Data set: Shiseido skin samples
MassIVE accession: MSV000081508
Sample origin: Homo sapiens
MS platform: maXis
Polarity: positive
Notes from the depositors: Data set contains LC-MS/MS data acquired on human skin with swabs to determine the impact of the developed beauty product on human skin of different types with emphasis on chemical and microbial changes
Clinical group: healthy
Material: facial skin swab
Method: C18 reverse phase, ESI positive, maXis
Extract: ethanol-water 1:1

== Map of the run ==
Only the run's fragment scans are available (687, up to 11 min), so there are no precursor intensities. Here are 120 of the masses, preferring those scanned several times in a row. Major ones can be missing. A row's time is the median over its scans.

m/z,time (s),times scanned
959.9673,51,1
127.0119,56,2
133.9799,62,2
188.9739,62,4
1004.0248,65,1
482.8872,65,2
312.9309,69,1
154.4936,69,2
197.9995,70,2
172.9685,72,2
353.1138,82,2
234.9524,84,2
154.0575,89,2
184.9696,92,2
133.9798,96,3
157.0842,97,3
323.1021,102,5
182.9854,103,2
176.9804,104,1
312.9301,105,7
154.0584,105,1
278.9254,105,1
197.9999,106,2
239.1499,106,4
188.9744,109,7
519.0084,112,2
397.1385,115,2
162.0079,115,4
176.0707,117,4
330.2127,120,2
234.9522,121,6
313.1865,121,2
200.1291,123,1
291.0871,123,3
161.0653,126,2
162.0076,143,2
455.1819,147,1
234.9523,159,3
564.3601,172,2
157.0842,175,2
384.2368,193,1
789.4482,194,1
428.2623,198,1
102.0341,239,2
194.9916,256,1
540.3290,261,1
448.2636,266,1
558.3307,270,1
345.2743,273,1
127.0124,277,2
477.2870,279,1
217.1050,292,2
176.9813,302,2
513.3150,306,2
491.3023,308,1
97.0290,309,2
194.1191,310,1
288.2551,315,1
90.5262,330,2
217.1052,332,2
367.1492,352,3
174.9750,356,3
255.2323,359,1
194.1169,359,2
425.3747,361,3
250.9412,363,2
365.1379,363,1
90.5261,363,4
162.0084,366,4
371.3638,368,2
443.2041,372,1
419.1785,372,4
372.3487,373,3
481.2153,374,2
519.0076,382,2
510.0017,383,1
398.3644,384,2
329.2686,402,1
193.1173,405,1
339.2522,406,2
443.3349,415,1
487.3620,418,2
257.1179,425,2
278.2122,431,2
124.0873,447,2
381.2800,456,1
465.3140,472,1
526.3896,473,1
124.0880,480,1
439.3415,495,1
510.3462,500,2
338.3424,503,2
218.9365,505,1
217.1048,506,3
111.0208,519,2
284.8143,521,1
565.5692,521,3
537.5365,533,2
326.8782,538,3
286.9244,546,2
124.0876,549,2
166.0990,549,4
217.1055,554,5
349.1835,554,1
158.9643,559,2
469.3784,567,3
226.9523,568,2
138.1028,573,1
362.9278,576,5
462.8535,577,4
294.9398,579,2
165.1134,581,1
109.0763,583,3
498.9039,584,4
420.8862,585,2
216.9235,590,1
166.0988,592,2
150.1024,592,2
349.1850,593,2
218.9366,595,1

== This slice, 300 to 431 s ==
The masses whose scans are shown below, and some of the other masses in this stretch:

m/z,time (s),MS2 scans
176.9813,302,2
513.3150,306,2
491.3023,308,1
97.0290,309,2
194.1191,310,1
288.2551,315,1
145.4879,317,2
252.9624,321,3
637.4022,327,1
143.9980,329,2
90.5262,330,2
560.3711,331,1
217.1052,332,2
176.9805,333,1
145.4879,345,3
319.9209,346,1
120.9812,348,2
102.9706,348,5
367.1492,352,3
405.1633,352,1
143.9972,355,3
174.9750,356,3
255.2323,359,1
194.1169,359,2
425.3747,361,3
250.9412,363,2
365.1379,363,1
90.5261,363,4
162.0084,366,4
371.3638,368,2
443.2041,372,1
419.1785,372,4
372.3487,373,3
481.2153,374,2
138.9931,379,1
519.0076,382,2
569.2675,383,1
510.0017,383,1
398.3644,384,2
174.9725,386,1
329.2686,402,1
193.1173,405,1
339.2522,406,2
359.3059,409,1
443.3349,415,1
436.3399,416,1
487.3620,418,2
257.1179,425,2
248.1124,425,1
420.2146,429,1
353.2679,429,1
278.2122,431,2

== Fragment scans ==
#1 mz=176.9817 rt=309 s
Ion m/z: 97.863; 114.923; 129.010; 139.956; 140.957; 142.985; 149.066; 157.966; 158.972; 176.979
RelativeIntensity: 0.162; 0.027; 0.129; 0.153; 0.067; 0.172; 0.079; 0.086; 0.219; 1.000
Reads as inorganic or metal-containing ion. A better scan would help confirm this.

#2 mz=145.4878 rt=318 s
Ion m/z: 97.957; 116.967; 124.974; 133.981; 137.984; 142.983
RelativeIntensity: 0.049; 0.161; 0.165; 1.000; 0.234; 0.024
Reads as inorganic or metal-containing ion.

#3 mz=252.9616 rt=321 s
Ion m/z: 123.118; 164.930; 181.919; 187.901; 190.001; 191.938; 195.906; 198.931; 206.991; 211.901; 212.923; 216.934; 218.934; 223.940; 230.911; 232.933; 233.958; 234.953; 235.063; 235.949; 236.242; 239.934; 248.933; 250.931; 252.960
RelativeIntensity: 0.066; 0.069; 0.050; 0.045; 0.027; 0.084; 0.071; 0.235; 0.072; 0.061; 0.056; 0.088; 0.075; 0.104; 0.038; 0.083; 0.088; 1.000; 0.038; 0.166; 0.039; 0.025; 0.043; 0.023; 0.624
Reads as inorganic or metal-containing ion. A better scan would help confirm this.

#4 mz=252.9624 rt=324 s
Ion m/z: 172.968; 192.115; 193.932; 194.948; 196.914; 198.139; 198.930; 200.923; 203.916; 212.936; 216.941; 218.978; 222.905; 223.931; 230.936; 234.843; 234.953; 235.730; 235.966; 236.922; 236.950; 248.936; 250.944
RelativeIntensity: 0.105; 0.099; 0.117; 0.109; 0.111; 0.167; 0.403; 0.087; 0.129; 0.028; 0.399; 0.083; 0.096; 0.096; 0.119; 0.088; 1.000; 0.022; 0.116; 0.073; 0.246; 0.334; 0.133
Reads as inorganic or metal-containing ion. A better scan would help confirm this.

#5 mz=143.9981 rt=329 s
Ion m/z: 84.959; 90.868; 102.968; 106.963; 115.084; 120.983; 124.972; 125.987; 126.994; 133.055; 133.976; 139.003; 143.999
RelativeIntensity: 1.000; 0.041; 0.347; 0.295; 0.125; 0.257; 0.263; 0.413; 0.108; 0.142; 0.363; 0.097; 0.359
Reads as inorganic or metal-containing ion.

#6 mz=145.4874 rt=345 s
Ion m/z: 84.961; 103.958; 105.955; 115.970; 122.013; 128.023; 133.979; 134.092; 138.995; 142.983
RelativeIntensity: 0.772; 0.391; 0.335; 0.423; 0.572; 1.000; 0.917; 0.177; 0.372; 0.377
Reads as inorganic or metal-containing ion. A better scan would help confirm this.

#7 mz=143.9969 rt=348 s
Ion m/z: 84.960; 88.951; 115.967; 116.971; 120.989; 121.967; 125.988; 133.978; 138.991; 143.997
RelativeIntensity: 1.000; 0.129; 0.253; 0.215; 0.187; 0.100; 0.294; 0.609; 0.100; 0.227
Reads as inorganic or metal-containing ion.

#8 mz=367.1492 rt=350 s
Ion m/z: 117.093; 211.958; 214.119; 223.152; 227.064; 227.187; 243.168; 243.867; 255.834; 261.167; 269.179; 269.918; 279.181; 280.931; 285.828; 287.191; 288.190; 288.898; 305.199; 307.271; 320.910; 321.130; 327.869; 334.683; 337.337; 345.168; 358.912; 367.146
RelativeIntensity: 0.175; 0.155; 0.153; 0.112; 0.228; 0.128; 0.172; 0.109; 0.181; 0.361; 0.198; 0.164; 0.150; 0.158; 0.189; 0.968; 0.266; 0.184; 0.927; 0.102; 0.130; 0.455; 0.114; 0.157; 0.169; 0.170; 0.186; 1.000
Precursor loses SO3 to 287.191. Formula: undetermined. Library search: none.

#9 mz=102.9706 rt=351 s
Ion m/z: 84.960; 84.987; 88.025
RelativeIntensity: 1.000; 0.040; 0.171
Reads as inorganic or metal-containing ion. A better scan would help confirm this.

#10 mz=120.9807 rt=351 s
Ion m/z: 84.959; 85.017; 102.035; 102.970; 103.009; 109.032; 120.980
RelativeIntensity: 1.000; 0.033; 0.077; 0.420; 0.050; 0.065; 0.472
Reads as inorganic or metal-containing ion. A better scan would help confirm this.

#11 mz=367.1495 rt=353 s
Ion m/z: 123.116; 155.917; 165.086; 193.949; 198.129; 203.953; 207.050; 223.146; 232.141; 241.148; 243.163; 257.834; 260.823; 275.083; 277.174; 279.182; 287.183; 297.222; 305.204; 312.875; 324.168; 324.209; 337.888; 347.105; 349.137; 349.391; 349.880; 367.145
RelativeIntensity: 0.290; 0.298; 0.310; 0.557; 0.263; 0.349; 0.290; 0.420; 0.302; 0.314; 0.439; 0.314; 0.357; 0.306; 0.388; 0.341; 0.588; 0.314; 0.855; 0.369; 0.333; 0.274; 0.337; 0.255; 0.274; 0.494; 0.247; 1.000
Precursor loses H2O to 349.137, HPO3 to 287.183. Formula: undetermined. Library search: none.

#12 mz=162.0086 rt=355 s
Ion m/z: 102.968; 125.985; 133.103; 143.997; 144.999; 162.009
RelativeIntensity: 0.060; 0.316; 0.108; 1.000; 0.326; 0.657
Reads as metal adduct ion.

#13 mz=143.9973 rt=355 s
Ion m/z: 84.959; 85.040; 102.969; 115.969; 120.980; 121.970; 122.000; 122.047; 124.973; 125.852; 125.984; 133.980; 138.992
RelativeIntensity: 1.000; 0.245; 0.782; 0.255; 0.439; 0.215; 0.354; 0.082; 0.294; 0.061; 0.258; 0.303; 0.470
Reads as inorganic or metal-containing ion.

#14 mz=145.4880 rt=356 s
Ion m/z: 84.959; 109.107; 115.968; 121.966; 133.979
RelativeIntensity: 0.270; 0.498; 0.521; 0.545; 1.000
Reads as inorganic or metal-containing ion. A better scan would help confirm this.

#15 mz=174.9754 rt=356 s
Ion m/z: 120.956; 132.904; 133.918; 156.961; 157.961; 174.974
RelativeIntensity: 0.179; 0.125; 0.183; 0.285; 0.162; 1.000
Reads as inorganic or metal-containing ion. A better scan would help confirm this.

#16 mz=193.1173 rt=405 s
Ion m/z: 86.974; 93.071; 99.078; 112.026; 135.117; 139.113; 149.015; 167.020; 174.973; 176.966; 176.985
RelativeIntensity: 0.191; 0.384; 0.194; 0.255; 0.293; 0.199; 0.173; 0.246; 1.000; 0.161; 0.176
Formula: undetermined. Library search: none.

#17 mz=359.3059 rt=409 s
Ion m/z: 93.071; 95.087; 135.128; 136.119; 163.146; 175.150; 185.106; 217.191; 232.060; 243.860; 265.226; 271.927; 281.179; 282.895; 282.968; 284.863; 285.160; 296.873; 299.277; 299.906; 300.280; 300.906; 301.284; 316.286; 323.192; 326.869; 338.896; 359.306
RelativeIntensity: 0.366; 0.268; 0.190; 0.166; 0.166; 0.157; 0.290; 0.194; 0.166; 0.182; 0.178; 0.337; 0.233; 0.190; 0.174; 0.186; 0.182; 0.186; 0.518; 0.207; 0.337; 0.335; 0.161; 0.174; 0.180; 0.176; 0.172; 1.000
Composition C23H39N2O+; not identified further. A better scan would help confirm this. Much of the strong signal is not assigned to this ion.

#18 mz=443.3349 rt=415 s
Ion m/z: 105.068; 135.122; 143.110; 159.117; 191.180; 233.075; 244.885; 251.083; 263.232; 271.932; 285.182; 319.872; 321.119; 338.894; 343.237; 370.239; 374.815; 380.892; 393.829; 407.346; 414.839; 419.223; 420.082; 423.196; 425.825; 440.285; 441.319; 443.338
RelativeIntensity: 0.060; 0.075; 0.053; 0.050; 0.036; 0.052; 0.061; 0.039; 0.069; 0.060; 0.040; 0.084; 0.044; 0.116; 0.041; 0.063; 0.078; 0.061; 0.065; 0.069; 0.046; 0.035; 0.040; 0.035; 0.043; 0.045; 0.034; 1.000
Composition C23H48NaO6+; not identified further. This ion alone may not settle the call.

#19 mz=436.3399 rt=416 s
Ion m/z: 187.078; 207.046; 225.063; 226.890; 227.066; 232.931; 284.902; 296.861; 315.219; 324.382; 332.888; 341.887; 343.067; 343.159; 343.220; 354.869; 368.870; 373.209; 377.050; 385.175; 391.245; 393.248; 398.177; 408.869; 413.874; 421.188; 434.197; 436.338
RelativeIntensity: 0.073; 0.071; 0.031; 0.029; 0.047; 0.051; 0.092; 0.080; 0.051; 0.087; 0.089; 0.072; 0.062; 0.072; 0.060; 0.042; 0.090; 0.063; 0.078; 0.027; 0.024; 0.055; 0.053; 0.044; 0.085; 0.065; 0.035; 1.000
Composition C24H47NNaO4+; not identified further. This ion alone may not settle the call.

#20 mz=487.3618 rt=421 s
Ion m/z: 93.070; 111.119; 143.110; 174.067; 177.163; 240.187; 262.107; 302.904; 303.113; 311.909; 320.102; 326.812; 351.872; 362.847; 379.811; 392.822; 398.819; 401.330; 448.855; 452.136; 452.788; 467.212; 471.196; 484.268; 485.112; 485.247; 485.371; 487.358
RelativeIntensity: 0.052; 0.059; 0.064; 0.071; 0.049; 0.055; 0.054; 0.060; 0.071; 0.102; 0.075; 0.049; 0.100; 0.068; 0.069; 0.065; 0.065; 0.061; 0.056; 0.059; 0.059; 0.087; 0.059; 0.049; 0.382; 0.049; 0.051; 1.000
Formula: undetermined. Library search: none.

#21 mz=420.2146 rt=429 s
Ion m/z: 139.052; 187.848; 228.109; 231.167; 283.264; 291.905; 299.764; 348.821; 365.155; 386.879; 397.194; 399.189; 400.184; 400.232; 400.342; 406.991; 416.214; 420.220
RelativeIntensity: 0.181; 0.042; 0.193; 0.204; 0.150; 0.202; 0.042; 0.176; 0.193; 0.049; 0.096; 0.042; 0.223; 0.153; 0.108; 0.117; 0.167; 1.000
Tentative composition C24H31NNaO4+. This ion alone may not settle the call. Much of the strong signal is not assigned to this ion.

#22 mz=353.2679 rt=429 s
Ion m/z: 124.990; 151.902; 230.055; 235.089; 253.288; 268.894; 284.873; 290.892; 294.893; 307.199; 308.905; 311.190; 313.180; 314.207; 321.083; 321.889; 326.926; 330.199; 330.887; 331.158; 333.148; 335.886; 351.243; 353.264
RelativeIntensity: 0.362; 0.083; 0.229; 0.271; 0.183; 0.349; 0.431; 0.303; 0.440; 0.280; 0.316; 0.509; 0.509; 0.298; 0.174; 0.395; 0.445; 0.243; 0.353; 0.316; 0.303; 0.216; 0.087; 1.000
Composition C19H38NaO4+; not identified further. This ion alone may not settle the call. Much of the strong signal is not assigned to this ion.

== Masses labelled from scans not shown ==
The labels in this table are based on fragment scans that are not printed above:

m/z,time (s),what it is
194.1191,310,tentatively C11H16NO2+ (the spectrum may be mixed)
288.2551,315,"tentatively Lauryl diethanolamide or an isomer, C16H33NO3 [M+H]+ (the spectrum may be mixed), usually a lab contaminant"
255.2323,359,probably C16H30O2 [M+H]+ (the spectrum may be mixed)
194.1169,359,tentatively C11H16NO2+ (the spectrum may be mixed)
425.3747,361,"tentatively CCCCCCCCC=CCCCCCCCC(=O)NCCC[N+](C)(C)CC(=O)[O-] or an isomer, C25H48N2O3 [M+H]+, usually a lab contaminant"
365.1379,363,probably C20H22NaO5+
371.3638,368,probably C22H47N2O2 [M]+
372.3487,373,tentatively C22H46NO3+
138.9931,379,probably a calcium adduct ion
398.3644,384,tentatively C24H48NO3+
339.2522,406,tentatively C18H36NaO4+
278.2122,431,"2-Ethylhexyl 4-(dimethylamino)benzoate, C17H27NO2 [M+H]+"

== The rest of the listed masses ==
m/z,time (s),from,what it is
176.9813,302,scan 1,probably an inorganic or metal-containing ion
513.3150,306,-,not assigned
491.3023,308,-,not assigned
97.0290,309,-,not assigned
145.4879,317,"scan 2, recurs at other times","probably an inorganic or metal-containing ion (perhaps background, or a peak's tail)"
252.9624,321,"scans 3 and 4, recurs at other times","probably an inorganic or metal-containing ion (perhaps background, or a peak's tail)"
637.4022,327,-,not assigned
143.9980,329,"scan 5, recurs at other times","probably an inorganic or metal-containing ion (perhaps background, or a peak's tail)"
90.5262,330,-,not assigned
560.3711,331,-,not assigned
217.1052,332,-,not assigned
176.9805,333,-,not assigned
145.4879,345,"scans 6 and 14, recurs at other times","probably an inorganic or metal-containing ion (perhaps background, or a peak's tail)"
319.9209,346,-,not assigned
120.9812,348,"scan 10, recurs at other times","probably an inorganic or metal-containing ion (perhaps background, or a peak's tail)"
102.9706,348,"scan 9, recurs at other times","probably an inorganic or metal-containing ion (perhaps background, or a peak's tail)"
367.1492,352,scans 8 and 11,not assigned
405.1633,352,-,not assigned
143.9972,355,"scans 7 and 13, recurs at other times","probably an inorganic or metal-containing ion (perhaps background, or a peak's tail)"
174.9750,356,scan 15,probably an inorganic or metal-containing ion
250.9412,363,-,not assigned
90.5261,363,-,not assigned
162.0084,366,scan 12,probably a metal adduct ion
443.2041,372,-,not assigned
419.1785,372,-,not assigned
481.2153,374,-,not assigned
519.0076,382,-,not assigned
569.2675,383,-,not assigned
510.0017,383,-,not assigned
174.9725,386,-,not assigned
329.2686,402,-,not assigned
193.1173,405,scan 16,not assigned
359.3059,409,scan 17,probably C23H39N2O+ (the spectrum may be mixed)
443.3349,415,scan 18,probably C23H48NaO6+
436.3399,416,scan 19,probably C24H47NNaO4+
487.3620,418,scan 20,not assigned
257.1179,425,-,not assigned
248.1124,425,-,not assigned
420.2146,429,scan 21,tentatively C24H31NNaO4+ (the spectrum may be mixed)
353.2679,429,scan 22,probably C19H38NaO4+ (the spectrum may be mixed)